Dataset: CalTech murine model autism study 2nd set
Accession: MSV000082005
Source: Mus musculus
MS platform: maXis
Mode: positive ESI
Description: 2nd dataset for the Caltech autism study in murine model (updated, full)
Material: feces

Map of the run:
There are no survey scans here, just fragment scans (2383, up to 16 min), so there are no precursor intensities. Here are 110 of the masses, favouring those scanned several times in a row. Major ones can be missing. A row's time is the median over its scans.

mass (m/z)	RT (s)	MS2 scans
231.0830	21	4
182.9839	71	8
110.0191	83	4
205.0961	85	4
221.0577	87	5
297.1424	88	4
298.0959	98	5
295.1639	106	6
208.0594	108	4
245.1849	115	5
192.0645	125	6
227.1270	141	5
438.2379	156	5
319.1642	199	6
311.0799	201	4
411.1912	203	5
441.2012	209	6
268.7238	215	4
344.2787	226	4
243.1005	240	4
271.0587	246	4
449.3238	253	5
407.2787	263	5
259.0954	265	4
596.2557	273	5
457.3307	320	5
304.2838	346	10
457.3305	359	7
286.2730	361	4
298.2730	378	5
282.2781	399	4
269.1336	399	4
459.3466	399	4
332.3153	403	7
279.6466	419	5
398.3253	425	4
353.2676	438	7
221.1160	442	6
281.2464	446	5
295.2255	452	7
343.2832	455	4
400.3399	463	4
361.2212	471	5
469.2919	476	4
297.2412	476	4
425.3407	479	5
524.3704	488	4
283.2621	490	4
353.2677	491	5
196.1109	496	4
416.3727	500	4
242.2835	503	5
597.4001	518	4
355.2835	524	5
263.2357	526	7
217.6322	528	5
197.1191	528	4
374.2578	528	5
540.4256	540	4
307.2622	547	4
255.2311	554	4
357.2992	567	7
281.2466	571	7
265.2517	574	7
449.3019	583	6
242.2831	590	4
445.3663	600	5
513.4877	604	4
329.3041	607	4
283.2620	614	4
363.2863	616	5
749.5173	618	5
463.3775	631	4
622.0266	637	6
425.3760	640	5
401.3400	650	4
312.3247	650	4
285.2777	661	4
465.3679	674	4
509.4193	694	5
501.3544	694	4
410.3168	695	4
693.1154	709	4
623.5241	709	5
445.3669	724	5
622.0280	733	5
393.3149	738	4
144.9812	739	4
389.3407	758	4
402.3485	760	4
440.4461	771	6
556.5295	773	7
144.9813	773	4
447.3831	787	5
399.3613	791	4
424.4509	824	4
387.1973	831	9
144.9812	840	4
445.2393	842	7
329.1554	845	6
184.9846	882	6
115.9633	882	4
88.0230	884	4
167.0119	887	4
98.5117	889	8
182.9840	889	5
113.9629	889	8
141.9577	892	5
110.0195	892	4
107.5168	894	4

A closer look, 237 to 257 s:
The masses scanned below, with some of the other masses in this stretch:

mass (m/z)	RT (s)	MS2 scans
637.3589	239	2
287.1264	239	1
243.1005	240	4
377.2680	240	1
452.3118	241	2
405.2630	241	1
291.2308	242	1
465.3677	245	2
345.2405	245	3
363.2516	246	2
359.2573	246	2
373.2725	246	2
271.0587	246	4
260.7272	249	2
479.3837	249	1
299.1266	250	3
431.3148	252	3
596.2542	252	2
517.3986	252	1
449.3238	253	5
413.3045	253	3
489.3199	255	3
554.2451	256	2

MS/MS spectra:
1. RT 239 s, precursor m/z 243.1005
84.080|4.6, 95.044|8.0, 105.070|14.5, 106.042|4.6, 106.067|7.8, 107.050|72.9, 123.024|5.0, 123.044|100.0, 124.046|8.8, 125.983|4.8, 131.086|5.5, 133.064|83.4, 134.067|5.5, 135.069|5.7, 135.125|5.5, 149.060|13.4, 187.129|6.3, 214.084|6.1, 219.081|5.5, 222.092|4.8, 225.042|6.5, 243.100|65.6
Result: Likely formula C15H14O3 ([M+H]+, ion C15H15O3+). This scan alone may not settle the call. (p = 0.81).
Fragment ions:
  105.070 C8H9+
  123.044 C7H7O2+
  131.086 C10H11+
  133.064 C9H9O+
  149.060 C9H9O2+ (loss of C6H6O)
  243.100 precursor
Candidates for C15H14O3 [M+H]+, with the chance of each:
  19% Equol, Oc1ccc(C2COc3cc(O)ccc3C2)cc1
  4% 3-(3-hydroxyphenyl)-3,4-dihydro-2H-1-benzopyran-7-ol, Oc1cccc(C2COc3cc(O)ccc3C2)c1
  77% not listed

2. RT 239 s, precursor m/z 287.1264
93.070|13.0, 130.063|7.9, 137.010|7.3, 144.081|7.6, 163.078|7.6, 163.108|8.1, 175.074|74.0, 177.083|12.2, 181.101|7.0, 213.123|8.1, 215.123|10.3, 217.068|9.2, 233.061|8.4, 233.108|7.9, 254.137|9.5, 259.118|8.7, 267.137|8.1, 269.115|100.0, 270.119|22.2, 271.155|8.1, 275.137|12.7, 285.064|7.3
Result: Likely formula C17H18O4 ([M+H]+, ion C17H19O4+). (p = 0.80).
Fragment ions:
  93.070 C7H9+
  175.074 C11H11O2+
  181.101 C14H13+
  269.115 C17H17O3+ (loss of H2O)

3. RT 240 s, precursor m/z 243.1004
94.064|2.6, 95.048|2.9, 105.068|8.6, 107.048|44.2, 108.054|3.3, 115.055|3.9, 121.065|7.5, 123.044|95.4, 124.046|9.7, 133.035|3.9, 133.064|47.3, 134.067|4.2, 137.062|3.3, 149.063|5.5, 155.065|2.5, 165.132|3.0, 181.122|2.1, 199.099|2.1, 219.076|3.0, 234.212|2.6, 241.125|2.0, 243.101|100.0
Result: Likely formula C15H14O3 ([M+H]+, ion C15H15O3+). This scan alone may not settle the call. (p = 0.81).
Fragment ions:
  107.048 C7H7O+
  121.065 C8H9O+
  123.044 C7H7O2+
  133.064 C9H9O+
  243.101 precursor
Candidates for C15H14O3 [M+H]+, with the chance of each:
  31% Equol, Oc1ccc(C2COc3cc(O)ccc3C2)cc1
  3% 3-(3-hydroxyphenyl)-3,4-dihydro-2H-1-benzopyran-7-ol, Oc1cccc(C2COc3cc(O)ccc3C2)c1
  66% not listed

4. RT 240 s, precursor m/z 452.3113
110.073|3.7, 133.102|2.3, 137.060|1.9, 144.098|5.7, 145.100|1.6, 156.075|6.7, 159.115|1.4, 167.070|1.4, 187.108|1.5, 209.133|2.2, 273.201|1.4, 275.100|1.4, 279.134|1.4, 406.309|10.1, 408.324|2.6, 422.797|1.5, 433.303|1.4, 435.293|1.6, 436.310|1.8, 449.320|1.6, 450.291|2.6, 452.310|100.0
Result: Best ion formula, uncertain: C24H42N3O5+. This scan alone may not settle the call.

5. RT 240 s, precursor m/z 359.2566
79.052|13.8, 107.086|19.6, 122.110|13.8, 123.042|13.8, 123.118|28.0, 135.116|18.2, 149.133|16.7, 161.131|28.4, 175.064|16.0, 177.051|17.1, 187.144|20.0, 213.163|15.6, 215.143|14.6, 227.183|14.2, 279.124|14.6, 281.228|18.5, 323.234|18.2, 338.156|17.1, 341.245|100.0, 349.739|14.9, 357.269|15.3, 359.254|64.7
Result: Ion formula C23H35O3+; adduct and structure open.

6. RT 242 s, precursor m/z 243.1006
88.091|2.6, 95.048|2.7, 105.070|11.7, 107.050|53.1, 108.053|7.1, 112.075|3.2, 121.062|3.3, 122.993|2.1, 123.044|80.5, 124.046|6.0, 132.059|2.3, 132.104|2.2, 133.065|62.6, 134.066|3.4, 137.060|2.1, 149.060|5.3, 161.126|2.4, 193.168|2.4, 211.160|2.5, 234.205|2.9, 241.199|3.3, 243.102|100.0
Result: Level 2: Equol | C15H14O3 | [M+H]+ | Oc1ccc(C2COc3cc(O)ccc3C2)cc1. (Phenylpropanoids and polyketides / Isoflavonoids).
Fragment ions:
  95.048 C6H7O+ (*c1ccc(O)cc1)
  105.070 C8H9+
  107.050 C7H7O+ hydroxybenzyl
  123.044 C7H7O2+
  133.065 C9H9O+
  243.102 precursor

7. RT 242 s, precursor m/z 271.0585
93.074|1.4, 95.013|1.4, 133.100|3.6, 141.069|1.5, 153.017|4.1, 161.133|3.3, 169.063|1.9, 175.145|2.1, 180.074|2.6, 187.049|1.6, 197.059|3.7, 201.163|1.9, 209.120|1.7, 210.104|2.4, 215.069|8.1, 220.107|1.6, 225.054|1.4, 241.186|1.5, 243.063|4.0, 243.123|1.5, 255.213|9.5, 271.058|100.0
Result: Best ion formula, uncertain: C15H11O5+.

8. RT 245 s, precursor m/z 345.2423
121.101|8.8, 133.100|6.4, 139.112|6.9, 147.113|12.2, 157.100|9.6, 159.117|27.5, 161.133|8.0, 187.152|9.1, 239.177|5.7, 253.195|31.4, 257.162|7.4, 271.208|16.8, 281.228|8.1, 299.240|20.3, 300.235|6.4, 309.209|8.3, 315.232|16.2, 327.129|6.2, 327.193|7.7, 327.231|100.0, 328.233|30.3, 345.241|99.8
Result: Ion formula C22H33O3+; adduct and structure open. This scan alone may not settle the call. (p = 0.97).
Fragment ions:
  121.101 C9H13+
  133.100 C10H13+
  139.112 C9H15O+
  157.100 C12H13+
  159.117 C12H15+
  239.177 C18H23+
  253.195 C19H25+ (loss of C3H8O3)
  315.232 C21H31O2+ (loss of CH2O)
  327.231 C22H31O2+ (loss of H2O)
  345.241 precursor
Candidates for C22H32O3 [M+H]+, with the chance of each:
  23% Medrysone, CC(=O)C1CCC2C3CC(C)C4=CC(=O)CCC4(C)C3C(O)CC12C
  5% CCC1CC2C3CCC4=CC(=O)CCC4C3CCC2(C)C1C(=O)CO
  4% CC(C(=O)O)C1CCC2C3CC(=O)C45CC4CCC5(C)C3CCC12C
  68% not listed

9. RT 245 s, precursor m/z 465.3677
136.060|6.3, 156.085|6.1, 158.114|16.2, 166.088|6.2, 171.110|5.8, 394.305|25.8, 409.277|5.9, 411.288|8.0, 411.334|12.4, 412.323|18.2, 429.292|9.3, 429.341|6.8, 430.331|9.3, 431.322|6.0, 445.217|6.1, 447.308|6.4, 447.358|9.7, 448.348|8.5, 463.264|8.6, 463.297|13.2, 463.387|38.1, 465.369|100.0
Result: Best ion formula, uncertain: C27H49N2O4+.

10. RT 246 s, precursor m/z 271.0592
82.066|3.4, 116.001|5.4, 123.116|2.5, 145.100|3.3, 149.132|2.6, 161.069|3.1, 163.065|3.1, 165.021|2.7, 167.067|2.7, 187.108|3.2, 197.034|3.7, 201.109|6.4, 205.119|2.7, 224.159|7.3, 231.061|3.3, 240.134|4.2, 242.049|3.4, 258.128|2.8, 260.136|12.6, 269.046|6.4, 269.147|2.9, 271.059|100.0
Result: Ion formula C15H11O5+; adduct and structure open. This scan alone may not settle the call.

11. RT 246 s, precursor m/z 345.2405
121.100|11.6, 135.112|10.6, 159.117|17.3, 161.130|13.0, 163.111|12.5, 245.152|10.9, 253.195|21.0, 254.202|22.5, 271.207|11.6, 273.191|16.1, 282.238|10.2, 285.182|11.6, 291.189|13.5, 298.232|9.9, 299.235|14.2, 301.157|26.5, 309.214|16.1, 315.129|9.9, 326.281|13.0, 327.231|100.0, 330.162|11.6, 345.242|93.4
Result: Ion formula C22H33O3+; adduct and structure open. (p = 0.99).
Fragment ions:
  163.111 C11H15O+
  245.152 C16H21O2+
  253.195 C19H25+ (loss of C3H8O3)
  254.202 C19H26+•
  285.182 C19H25O2+ (loss of C3H8O)
  299.235 C21H31O+ (loss of CH2O2)
  327.231 C22H31O2+ (loss of H2O)
  345.242 precursor
Candidates for C22H32O3 [M+H]+, with the chance of each:
  25% Medrysone, CC(=O)C1CCC2C3CC(C)C4=CC(=O)CCC4(C)C3C(O)CC12C
  5% CCC1CC2C3CCC4=CC(=O)CCC4C3CCC2(C)C1C(=O)CO
  4% CC(C(=O)O)C1CCC2C3CC(=O)C45CC4CCC5(C)C3CCC12C
  66% not listed

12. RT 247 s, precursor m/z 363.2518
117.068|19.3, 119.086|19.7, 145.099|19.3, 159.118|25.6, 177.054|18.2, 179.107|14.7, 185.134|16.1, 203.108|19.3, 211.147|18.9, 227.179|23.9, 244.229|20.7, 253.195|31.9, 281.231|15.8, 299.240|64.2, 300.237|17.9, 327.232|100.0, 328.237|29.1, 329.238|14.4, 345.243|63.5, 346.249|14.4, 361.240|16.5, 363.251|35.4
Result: Ion formula C22H35O4+; adduct and structure open.

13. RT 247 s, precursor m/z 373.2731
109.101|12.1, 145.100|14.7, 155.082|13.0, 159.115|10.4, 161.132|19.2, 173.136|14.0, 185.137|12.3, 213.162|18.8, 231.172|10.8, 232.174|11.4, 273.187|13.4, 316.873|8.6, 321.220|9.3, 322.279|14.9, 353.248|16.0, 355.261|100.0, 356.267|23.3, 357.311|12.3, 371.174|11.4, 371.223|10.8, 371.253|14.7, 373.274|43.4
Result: Ion formula C24H37O3+; adduct and structure open.

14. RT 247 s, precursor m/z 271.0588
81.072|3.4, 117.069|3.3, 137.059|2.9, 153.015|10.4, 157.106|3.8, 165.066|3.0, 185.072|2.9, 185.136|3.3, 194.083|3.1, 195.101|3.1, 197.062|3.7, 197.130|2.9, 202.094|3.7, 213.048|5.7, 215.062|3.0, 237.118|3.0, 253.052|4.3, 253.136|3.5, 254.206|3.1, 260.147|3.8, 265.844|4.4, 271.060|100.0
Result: Best ion formula, uncertain: C15H11O5+.

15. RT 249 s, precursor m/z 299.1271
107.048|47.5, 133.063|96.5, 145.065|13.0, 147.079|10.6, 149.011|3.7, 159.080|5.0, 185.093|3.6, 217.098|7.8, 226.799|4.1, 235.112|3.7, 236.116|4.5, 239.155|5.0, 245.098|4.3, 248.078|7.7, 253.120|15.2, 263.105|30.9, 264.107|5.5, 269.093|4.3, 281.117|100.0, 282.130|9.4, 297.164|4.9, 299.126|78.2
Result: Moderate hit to Enterolactone, O=C1OCC(Cc2cccc(O)c2)C1Cc1cccc(O)c1; C18H18O4 as [M+H]+. The formula is firmer than the structure. Belongs to Furanoid lignans.
Fragment ions:
  107.048 C7H7O+
  133.063 C9H9O+
  145.065 C10H9O+
  159.080 C11H11O+
  235.112 C17H15O+ (loss of CH2O2 + H2O)
  253.120 C17H17O2+ (loss of CH2O2)
  263.105 C18H15O2+ (loss of 2 H2O)
  281.117 C18H17O3+ (loss of H2O)
  299.126 precursor

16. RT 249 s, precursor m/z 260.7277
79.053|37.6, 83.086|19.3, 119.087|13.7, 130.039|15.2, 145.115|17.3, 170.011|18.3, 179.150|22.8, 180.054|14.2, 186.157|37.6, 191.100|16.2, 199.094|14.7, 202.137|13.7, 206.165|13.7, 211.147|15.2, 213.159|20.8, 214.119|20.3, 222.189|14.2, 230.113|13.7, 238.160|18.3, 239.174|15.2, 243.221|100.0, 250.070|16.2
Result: Unassigned.

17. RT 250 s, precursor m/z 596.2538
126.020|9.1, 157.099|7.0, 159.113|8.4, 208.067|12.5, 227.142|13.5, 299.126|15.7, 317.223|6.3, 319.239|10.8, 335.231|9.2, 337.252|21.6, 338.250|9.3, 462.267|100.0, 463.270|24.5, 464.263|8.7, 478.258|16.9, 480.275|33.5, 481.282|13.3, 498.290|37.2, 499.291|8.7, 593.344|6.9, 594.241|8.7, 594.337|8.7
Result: Tentatively 3-Sulfocholyltaurine, CC(CCC(=O)NCCS(=O)(=O)O)C1CCC2C3C(O)CC4CC(OS(=O)(=O)O)CCC4(C)C3CC(O)C12C or a related isomer (C26H45NO10S2, [M+H]+). (p = 0.51). Class: Steroids and steroid derivatives.
Fragment ions:
  126.020 C2H8NO3S+
  227.142 C16H19O+
  299.126 C18H19O4+
  319.239 C24H31+
  337.252 C24H33O+
  338.250 C20H36NOS+
  481.282 C23H45O8S+
Candidates for C26H45NO10S2 [M+H]+, with the chance of each:
  29% 3-Sulfocholyltaurine, CC(CCC(=O)NCCS(=O)(=O)O)C1CCC2C3C(O)CC4CC(OS(=O)(=O)O)CCC4(C)C3CC(O)C12C
  7% CC(CCC(=O)NCCS(=O)(=O)O)C1CCC2C3C(OS(=O)(=O)O)CC4CC(O)CCC4(C)C3CC(O)C12C
  3% CC(CCC(=O)NCCS(=O)(=O)O)C1CCC2C3C(OS(=O)(=O)O)C(O)C4CC(O)CCC4(C)C3CCC12C
  61% not listed

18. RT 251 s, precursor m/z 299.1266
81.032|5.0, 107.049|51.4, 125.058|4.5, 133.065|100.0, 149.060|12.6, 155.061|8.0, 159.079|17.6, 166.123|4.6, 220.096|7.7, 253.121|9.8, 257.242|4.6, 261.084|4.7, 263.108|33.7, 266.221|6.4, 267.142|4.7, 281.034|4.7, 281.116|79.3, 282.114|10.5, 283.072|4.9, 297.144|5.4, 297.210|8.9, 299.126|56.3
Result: Tentatively Enterolactone, O=C1OCC(Cc2cccc(O)c2)C1Cc1cccc(O)c1 (C18H18O4, [M+H]+). (p = 0.57).
Fragment ions:
  107.049 C7H7O+
  133.065 C9H9O+
  159.079 C11H11O+
  253.121 C17H17O2+ (loss of CH2O2)
  281.116 C18H17O3+ (loss of H2O)
  299.126 precursor
Candidates for C18H18O4 [M+H]+, with the chance of each:
  57% Enterolactone, O=C1OCC(Cc2cccc(O)c2)C1Cc1cccc(O)c1
  5% 3,4-bis[(4-hydroxyphenyl)methyl]oxolan-2-one, O=C1OCC(Cc2ccc(O)cc2)C1Cc1ccc(O)cc1
  38% not listed

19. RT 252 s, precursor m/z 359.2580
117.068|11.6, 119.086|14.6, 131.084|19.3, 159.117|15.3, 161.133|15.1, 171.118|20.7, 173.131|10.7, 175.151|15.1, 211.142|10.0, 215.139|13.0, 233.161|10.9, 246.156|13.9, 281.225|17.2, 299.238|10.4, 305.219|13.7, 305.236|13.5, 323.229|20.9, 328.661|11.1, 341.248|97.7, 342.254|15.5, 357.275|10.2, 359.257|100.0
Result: Ion formula C23H35O3+; adduct and structure open.

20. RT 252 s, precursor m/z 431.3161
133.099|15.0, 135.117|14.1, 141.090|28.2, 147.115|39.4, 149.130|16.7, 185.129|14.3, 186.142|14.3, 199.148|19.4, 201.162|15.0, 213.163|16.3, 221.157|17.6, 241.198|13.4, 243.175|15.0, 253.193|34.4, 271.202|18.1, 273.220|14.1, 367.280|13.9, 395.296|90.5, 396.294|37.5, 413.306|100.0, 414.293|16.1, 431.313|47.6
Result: Ion formula C27H43O4+; adduct and structure open. This scan alone may not settle the call.

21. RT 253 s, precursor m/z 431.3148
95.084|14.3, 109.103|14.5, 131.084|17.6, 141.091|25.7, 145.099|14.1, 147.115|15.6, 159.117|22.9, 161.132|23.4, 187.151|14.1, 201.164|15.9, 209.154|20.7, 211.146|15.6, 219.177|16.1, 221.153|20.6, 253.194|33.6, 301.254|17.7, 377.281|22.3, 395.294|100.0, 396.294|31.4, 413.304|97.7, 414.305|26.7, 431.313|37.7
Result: Ion formula C27H43O4+; adduct and structure open. (p = 1.00).
Fragment ions:
  131.084 C10H11+
  141.091 C8H13O2+
  159.117 C12H15+
  161.132 C12H17+
  221.153 C14H21O2+
  253.194 C19H25+
  377.281 C27H37O+ (loss of 3 H2O)
  395.294 C27H39O2+ (loss of 2 H2O)
  413.304 C27H41O3+ (loss of H2O)
  431.313 precursor

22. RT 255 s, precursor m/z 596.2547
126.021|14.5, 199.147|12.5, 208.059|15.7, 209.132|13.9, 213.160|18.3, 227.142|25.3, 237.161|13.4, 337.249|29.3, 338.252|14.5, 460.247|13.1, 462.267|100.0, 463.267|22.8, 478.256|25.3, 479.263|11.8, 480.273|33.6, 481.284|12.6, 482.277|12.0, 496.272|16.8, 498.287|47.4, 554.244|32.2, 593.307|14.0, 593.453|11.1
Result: Tentatively 3-Sulfocholyltaurine, CC(CCC(=O)NCCS(=O)(=O)O)C1CCC2C3C(O)CC4CC(OS(=O)(=O)O)CCC4(C)C3CC(O)C12C or a related isomer (C26H45NO10S2, [M+H]+). (p = 0.51). Class: Steroids and steroid derivatives.
Fragment ions:
  126.021 C2H8NO3S+
  199.147 C15H19+
  208.059 C10H10NO4+
  209.132 C16H17+
  227.142 C16H19O+
  237.161 C18H21+
  337.249 C24H33O+
  460.247 C23H40O7S+•
  481.284 C23H45O8S+
  482.277 C22H44NO8S+
  498.287 C26H44NO6S+ (loss of H2O4S)
  554.244 C24H44NO9S2+ (loss of C2H2O)
Candidates for C26H45NO10S2 [M+H]+, with the chance of each:
  28% 3-Sulfocholyltaurine, CC(CCC(=O)NCCS(=O)(=O)O)C1CCC2C3C(O)CC4CC(OS(=O)(=O)O)CCC4(C)C3CC(O)C12C
  7% CC(CCC(=O)NCCS(=O)(=O)O)C1CCC2C3C(OS(=O)(=O)O)CC4CC(O)CCC4(C)C3CC(O)C12C
  3% CC(CCC(=O)NCCS(=O)(=O)O)C1CCC2C3C(OS(=O)(=O)O)C(O)C4CC(O)CCC4(C)C3CCC12C
  62% not listed

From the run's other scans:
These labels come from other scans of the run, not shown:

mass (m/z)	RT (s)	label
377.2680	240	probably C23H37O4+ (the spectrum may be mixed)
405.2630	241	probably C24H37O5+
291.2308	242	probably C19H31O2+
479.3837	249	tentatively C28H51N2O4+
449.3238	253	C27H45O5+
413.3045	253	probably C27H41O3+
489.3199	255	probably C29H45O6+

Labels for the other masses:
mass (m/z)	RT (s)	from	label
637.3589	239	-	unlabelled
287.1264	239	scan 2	probably C17H18O4 [M+H]+
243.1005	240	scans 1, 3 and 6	putatively Equol, C15H14O3 [M+H]+
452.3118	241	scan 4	tentatively C24H42N3O5+
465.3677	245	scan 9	tentatively C27H49N2O4+
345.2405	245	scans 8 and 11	probably C22H33O3+
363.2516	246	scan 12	probably C22H35O4+
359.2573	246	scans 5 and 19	probably C23H35O3+
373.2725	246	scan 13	probably C24H37O3+
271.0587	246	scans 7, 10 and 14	tentatively C15H11O5+
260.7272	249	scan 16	unlabelled
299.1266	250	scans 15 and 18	tentatively Enterolactone or an isomer, C18H18O4 [M+H]+
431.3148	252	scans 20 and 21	probably C27H43O4+
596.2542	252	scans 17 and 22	tentatively 3-Sulfocholyltaurine or an isomer, C26H45NO10S2 [M+H]+
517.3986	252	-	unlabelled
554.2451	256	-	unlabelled